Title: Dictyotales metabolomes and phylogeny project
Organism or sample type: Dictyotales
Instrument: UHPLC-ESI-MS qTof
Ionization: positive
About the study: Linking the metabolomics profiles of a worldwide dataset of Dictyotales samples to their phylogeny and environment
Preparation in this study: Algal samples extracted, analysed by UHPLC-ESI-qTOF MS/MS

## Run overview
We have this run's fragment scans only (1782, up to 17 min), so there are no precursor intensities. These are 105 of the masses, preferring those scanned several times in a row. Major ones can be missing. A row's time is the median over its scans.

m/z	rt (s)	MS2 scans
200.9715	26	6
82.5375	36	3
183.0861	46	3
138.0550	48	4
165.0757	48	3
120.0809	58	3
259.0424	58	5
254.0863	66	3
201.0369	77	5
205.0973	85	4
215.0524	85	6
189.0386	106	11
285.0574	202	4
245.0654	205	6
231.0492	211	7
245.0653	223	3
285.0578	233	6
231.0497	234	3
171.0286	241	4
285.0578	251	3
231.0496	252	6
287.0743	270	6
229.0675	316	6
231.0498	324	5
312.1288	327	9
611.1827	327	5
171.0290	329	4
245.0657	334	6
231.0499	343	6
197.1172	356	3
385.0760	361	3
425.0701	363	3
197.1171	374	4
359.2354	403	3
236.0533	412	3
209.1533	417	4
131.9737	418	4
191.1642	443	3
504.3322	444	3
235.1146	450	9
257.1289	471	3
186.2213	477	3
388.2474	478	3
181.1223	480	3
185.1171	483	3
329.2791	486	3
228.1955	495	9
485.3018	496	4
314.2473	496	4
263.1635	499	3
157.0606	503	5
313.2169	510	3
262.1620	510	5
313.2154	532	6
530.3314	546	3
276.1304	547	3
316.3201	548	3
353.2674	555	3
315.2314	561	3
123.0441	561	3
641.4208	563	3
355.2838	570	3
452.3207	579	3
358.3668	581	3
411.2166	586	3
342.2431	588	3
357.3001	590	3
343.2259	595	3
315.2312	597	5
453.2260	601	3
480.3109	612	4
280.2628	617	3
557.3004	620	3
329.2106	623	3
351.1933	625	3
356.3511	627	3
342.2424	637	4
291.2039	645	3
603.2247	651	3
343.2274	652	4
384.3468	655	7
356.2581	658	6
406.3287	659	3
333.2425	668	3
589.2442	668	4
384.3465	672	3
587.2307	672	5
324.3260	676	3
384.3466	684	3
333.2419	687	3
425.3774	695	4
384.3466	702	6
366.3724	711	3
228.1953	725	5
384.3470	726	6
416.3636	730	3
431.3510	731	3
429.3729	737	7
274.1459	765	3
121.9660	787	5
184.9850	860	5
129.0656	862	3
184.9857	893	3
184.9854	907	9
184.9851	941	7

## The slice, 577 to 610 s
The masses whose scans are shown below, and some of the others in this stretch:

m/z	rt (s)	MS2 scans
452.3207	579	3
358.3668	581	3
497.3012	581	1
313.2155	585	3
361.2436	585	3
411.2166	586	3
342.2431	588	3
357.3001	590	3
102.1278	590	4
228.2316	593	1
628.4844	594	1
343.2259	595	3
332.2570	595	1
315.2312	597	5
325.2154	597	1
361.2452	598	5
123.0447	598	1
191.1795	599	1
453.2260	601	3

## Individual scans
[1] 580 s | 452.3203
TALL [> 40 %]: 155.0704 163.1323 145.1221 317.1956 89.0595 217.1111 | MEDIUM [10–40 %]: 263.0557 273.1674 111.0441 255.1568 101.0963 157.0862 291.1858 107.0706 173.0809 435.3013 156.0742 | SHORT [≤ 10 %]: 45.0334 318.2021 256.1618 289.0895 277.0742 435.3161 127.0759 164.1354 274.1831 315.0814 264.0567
[M+NH4]+ of C22H42O8: Bis[2-(2-butoxyethoxy)ethyl] hexandioate, CCCCOCCOCCOC(=O)CCCCC(=O)OCCOCCOCCCC, or an isomer much like it. Estimated probability 0.90.
Possible structures for C22H42O8 [M+NH4]+ (probability):
Bis[2-(2-butoxyethoxy)ethyl] hexandioate, CCCCOCCOCCOC(=O)CCCCC(=O)OCCOCCOCCCC 0.43
bis[2-[2-(2-methylpropoxy)ethoxy]ethyl] hexanedioate, CC(C)COCCOCCOC(=O)CCCCC(=O)OCCOCCOCC(C)C 0.05
something else 0.52
Assigned peaks:
m/z 173.0809 C8H13O4+
m/z 163.1323 C8H19O3+
m/z 157.0862 C8H13O3+
m/z 155.0704 C8H11O3+
m/z 145.1221 C8H17O2+
m/z 127.0759 C7H11O2+
m/z 111.0441 C6H7O2+
m/z 107.0706 C4H11O3+
m/z 101.0963 C6H13O+
m/z 89.0595 C4H9O2+
m/z 45.0334 C2H5O+

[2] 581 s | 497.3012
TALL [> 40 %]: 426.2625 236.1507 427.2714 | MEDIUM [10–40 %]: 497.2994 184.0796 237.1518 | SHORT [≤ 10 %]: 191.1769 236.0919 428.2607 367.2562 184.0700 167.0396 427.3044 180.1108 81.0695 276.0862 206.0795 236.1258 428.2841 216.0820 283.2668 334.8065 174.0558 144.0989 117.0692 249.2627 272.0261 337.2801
Low-mass fragments fit 117.0692 C9H9+, 81.0695 C6H9+. No formula scored well. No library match.

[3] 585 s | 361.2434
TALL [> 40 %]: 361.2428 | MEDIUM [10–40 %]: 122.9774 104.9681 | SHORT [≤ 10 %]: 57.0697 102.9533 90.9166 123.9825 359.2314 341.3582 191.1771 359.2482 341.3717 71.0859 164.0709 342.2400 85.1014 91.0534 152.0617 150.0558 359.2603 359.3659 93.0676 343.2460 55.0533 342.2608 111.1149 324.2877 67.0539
Low-mass fragments fit 91.0534 C7H7+, 85.1014 C6H13+, 71.0859 C5H11+, 67.0539 C5H7+, 57.0697 C4H9+. No formula scored well. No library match.

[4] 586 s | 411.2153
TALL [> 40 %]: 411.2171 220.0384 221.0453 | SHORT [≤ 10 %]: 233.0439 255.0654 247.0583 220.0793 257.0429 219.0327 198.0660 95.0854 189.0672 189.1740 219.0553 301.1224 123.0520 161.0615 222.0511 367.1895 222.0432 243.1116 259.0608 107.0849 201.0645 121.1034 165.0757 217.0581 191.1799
Low-mass fragments fit 107.0849 C8H11+, 95.0854 C7H11+. No formula scored well. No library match.

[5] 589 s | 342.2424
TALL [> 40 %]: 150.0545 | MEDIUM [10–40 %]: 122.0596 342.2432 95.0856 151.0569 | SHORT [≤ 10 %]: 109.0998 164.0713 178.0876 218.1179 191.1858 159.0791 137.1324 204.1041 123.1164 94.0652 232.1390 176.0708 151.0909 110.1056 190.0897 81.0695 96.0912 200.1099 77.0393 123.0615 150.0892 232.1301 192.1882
C22H32NO2+; most likely C22H31NO2 as [M+H]+. No structure assigned. Estimated probability 0.96.
Possible structures for C22H31NO2 [M+H]+ (probability):
C=C1CCCC2C1(C)CCC(C)C2(C)Cc1cc(NC=O)ccc1O 0.13
something else 0.87
Assigned peaks:
m/z 342.2432 C22H32NO2+ (precursor)
m/z 218.1179 C13H16NO2+
m/z 176.0708 C10H10NO2+
m/z 164.0713 C9H10NO2+
m/z 150.0545 C8H8NO2+
m/z 137.1324 C10H17+
m/z 123.1164 C9H15+
m/z 122.0596 C7H8NO+
m/z 95.0856 C7H11+
m/z 94.0652 C6H8N+

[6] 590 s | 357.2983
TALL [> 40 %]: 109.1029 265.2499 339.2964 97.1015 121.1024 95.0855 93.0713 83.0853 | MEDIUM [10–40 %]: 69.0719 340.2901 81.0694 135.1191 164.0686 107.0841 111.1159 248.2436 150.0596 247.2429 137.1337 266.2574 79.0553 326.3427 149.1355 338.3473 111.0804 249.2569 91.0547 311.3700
Ion formula C21H41O4+; adduct and structure open.

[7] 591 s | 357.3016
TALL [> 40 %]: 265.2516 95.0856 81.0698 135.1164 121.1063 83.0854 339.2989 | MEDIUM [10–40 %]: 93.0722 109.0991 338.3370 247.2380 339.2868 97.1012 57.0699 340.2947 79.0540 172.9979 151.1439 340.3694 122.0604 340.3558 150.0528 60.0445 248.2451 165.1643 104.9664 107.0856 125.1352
Ion formula C21H41O4+; adduct and structure open. This scan alone may not settle the call.

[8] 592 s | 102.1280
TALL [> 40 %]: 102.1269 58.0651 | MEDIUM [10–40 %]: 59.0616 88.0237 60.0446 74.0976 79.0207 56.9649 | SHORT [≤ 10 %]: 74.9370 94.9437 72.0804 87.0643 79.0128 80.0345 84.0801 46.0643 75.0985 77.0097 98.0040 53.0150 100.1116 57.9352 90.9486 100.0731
Ion formula C6H16N+; adduct and structure open. This scan alone may not settle the call.

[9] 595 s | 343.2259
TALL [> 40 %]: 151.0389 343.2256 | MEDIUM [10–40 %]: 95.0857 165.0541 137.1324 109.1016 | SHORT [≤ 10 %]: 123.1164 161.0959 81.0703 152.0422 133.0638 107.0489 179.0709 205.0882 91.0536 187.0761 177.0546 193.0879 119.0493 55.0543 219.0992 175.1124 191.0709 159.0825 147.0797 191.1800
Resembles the [M+H-H2O]+ spectrum of 4-hydroxy-3-[(2E,6E)-4-hydroxy-3,7,11-trimethyldodeca-2,6,10-trienyl]benzoic acid (CC(C)=CCCC(C)=CCC(O)C(C)=CCc1cc(C(=O)O)ccc1O, m/z 341.2111); the precursor differs by +H2. Ion formula C22H31O3+. The formula is firmer than the structure.
Assigned peaks:
m/z 343.2256 C22H31O3+ (precursor)
m/z 191.1800 C14H23+
m/z 191.0709 C11H11O3+
m/z 179.0709 C10H11O3+
m/z 177.0546 C10H9O3+
m/z 175.1124 C12H15O+
m/z 165.0541 C9H9O3+
m/z 161.0959 C11H13O+
m/z 151.0389 C8H7O3+
m/z 147.0797 C10H11O+
m/z 137.1324 C10H17+
m/z 133.0638 C9H9O+
m/z 123.1164 C9H15+
m/z 109.1016 C8H13+
m/z 95.0857 C7H11+
m/z 91.0536 C7H7+
m/z 81.0703 C6H9+
m/z 55.0543 C4H7+

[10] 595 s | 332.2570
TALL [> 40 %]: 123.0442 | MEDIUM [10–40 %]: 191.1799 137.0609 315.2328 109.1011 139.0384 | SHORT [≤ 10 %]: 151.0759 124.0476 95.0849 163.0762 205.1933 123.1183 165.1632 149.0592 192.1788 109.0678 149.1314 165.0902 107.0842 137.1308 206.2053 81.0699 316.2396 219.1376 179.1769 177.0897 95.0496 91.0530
Ion formula C21H34NO2+; adduct and structure open. Estimated probability 0.97.
Assigned peaks:
m/z 315.2328 C21H31O2+ loss of NH3
m/z 191.1799 C14H23+
m/z 165.1632 C12H21+
m/z 163.0762 C10H11O2+
m/z 151.0759 C9H11O2+
m/z 123.0442 C7H7O2+
m/z 109.1011 C8H13+
m/z 95.0849 C7H11+

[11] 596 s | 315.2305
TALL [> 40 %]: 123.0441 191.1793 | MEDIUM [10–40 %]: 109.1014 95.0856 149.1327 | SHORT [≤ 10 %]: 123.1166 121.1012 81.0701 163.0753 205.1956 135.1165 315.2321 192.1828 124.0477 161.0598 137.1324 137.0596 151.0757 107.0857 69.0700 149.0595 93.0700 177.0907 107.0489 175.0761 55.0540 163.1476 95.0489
C21H31O2+; most likely C21H30O2 as [M+H]+. No structure assigned. Estimated probability 0.87.
Possible structures for C21H30O2 [M+H]+ (probability):
CC1=CCC2C(C)(C)CCCC2(C)C1Cc1cc(O)ccc1O 0.10
CC1CCC2C(C)(C)CCCC23Oc2ccc(O)cc2CC13C 0.05
CC1(C)CCCC2(C)C1CCC1(C)Oc3ccc(O)cc3CC12 0.05
CC1(C)CCCC2(C)C1CCC1(C)Oc3cccc(O)c3CC12 0.04
CC1CCC2=C(CCCC2(C)C)C1(C)Cc1cc(O)ccc1O 0.03
something else 0.73
Assigned peaks:
m/z 315.2321 C21H31O2+ (precursor)
m/z 205.1956 C15H25+
m/z 191.1793 C14H23+
m/z 163.0753 C10H11O2+
m/z 161.0598 C10H9O2+
m/z 151.0757 C9H11O2+
m/z 149.1327 C11H17+
m/z 149.0595 C9H9O2+
m/z 137.1324 C10H17+
m/z 137.0596 C8H9O2+
m/z 135.1165 C10H15+
m/z 123.1166 C9H15+
m/z 123.0441 C7H7O2+
m/z 121.1012 C9H13+
m/z 109.1014 C8H13+
m/z 107.0857 C8H11+
m/z 95.0856 C7H11+
m/z 93.0700 C7H9+
m/z 81.0701 C6H9+
m/z 69.0700 C5H9+

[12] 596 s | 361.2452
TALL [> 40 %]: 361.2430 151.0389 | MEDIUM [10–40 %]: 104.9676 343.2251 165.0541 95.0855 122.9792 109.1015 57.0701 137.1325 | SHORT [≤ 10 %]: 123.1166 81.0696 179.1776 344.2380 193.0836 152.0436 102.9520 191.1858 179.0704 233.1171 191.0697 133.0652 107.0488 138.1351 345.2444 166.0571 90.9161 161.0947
Low-mass fragments fit 137.1325 C10H17+, 123.1166 C9H15+, 109.1015 C8H13+, 95.0855 C7H11+, 81.0696 C6H9+, 57.0701 C4H9+. No formula scored well. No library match.

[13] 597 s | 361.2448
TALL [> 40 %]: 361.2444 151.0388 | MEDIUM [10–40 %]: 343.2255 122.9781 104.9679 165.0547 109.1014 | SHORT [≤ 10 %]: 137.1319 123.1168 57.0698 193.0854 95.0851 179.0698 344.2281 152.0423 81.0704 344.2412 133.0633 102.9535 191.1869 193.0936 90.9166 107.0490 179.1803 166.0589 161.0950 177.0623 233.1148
Low-mass fragments fit 137.1319 C10H17+, 123.1168 C9H15+, 109.1014 C8H13+, 95.0851 C7H11+, 81.0704 C6H9+, 57.0698 C4H9+. No formula scored well. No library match.

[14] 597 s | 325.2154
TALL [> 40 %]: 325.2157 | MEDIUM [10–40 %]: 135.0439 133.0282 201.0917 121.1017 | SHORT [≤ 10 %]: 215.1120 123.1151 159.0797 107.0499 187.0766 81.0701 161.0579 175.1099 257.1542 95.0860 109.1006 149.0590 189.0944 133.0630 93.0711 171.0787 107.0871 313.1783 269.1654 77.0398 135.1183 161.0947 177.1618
Ion formula C22H29O2+; adduct and structure open.

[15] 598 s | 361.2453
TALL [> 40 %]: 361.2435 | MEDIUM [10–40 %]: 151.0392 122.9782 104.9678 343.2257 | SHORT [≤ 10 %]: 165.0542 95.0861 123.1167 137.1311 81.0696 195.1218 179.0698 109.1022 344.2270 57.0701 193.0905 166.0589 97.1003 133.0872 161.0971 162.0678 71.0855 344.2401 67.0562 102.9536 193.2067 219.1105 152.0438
Low-mass fragments fit 123.1167 C9H15+, 97.1003 C7H13+, 95.0861 C7H11+, 81.0696 C6H9+, 71.0855 C5H11+, 57.0701 C4H9+. No formula scored well. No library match.

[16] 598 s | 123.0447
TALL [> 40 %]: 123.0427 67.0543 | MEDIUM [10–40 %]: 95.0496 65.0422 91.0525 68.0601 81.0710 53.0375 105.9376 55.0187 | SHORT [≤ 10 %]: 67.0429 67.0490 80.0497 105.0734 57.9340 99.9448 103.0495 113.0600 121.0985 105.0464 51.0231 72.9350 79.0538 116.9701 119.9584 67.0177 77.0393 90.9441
Precursor loses CO to 95.0496. Low-mass fragments fit 95.0496 C6H7O+, 79.0538 C6H7+, 77.0393 C6H5+, 67.0543 C5H7+, 55.0187 C3H3O+, 51.0231 C4H3+. No formula scored well. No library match.

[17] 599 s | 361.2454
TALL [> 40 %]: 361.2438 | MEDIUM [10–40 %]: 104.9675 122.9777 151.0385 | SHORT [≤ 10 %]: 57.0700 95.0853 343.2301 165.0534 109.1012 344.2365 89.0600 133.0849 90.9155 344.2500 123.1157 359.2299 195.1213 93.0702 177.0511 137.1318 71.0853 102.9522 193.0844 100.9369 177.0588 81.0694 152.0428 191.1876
Low-mass fragments fit 137.1318 C10H17+, 109.1012 C8H13+, 95.0853 C7H11+, 93.0702 C7H9+, 89.0600 C4H9O2+, 81.0694 C6H9+, 71.0853 C5H11+, 57.0700 C4H9+. No formula scored well. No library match.

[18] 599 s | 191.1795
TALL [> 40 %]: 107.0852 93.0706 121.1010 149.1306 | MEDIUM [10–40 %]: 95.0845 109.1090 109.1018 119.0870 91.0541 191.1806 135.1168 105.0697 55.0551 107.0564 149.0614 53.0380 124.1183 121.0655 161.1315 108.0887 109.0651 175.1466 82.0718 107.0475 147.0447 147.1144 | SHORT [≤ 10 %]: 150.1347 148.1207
Ion formula C14H23+; adduct and structure open. Estimated probability 0.99.
Assigned peaks:
m/z 191.1806 C14H23+ (precursor)
m/z 161.1315 C12H17+ loss of C2H6
m/z 135.1168 C10H15+ loss of C4H8
m/z 121.1010 C9H13+ loss of C5H10
m/z 109.1018 C8H13+ loss of C6H10
m/z 107.0852 C8H11+ loss of C6H12
m/z 105.0697 C8H9+ loss of C6H14
m/z 93.0706 C7H9+ loss of C7H14
m/z 91.0541 C7H7+
m/z 55.0551 C4H7+
m/z 53.0380 C4H5+

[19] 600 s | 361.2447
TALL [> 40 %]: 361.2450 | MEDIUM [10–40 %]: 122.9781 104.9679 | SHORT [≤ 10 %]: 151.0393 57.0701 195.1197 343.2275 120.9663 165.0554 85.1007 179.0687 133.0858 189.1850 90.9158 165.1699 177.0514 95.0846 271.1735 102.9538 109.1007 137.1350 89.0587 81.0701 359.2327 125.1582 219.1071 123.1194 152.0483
Low-mass fragments fit 109.1007 C8H13+, 95.0846 C7H11+, 85.1007 C6H13+, 81.0701 C6H9+, 57.0701 C4H9+. No formula scored well. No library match.

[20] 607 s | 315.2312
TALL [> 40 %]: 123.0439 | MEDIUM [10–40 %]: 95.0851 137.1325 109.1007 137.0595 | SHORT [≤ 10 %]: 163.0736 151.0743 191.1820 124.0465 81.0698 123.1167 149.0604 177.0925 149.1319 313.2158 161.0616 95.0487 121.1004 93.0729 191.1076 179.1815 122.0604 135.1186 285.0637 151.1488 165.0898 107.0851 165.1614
C21H31O2+; most likely C21H30O2 as [M+H]+. No structure assigned. Estimated probability 0.87.
Possible structures for C21H30O2 [M+H]+ (probability):
CC1=CCC2C(C)(C)CCCC2(C)C1Cc1cc(O)ccc1O 0.10
CC1CCC2C(C)(C)CCCC23Oc2ccc(O)cc2CC13C 0.05
CC1(C)CCCC2(C)C1CCC1(C)Oc3ccc(O)cc3CC12 0.05
CC1(C)CCCC2(C)C1CCC1(C)Oc3cccc(O)c3CC12 0.04
CC1CCC2=C(CCCC2(C)C)C1(C)Cc1cc(O)ccc1O 0.03
something else 0.73
Assigned peaks:
m/z 151.0743 C9H11O2+
m/z 149.1319 C11H17+
m/z 149.0604 C9H9O2+
m/z 137.1325 C10H17+
m/z 137.0595 C8H9O2+
m/z 123.1167 C9H15+
m/z 123.0439 C7H7O2+
m/z 109.1007 C8H13+
m/z 95.0851 C7H11+
m/z 81.0698 C6H9+

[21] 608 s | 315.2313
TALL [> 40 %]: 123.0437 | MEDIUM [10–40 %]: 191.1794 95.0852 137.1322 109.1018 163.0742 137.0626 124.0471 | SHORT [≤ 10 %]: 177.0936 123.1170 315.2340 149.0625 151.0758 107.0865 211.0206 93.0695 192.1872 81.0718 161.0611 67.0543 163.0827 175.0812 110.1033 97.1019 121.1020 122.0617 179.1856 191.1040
C21H31O2+; most likely C21H30O2 as [M+H]+. No structure assigned. Estimated probability 0.86.
Possible structures for C21H30O2 [M+H]+ (probability):
CC1=CCC2C(C)(C)CCCC2(C)C1Cc1cc(O)ccc1O 0.10
CC1CCC2C(C)(C)CCCC23Oc2ccc(O)cc2CC13C 0.05
CC1(C)CCCC2(C)C1CCC1(C)Oc3ccc(O)cc3CC12 0.05
CC1(C)CCCC2(C)C1CCC1(C)Oc3cccc(O)c3CC12 0.04
CC1CCC2=C(CCCC2(C)C)C1(C)Cc1cc(O)ccc1O 0.03
something else 0.73
Assigned peaks:
m/z 315.2340 C21H31O2+ (precursor)
m/z 191.1794 C14H23+
m/z 151.0758 C9H11O2+
m/z 137.1322 C10H17+
m/z 123.1170 C9H15+
m/z 123.0437 C7H7O2+
m/z 121.1020 C9H13+
m/z 109.1018 C8H13+
m/z 107.0865 C8H11+
m/z 97.1019 C7H13+
m/z 95.0852 C7H11+
m/z 93.0695 C7H9+
m/z 67.0543 C5H7+

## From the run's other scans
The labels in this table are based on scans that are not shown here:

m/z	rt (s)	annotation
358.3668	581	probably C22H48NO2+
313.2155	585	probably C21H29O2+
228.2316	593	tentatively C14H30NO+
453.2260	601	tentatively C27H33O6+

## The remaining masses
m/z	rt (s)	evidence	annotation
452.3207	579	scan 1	Bis[2-(2-butoxyethoxy)ethyl] hexandioate or an isomer, C22H42O8 [M+NH4]+, usually a lab contaminant
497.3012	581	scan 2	not assigned
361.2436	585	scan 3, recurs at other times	not assigned (perhaps background, or a peak's tail)
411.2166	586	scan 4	not assigned
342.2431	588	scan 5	probably C22H31NO2 [M+H]+
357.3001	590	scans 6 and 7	probably C21H41O4+
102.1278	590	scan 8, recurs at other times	probably C6H16N+ (perhaps background, or a peak's tail)
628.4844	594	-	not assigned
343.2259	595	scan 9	C22H31O3+
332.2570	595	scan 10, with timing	probably [M+NH4]+ of the molecule that gives 315.2312 (C21H30O2)
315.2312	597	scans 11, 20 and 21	probably C21H30O2 [M+H]+
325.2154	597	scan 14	probably C22H29O2+
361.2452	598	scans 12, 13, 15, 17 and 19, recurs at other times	not assigned (perhaps background, or a peak's tail)
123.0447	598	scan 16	not assigned
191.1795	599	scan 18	C14H23+

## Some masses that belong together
- At 597 s, 2 masses probably come from one molecule, C21H30O2: 315.2312 [M+H]+ and 332.2570 [M+NH4]+.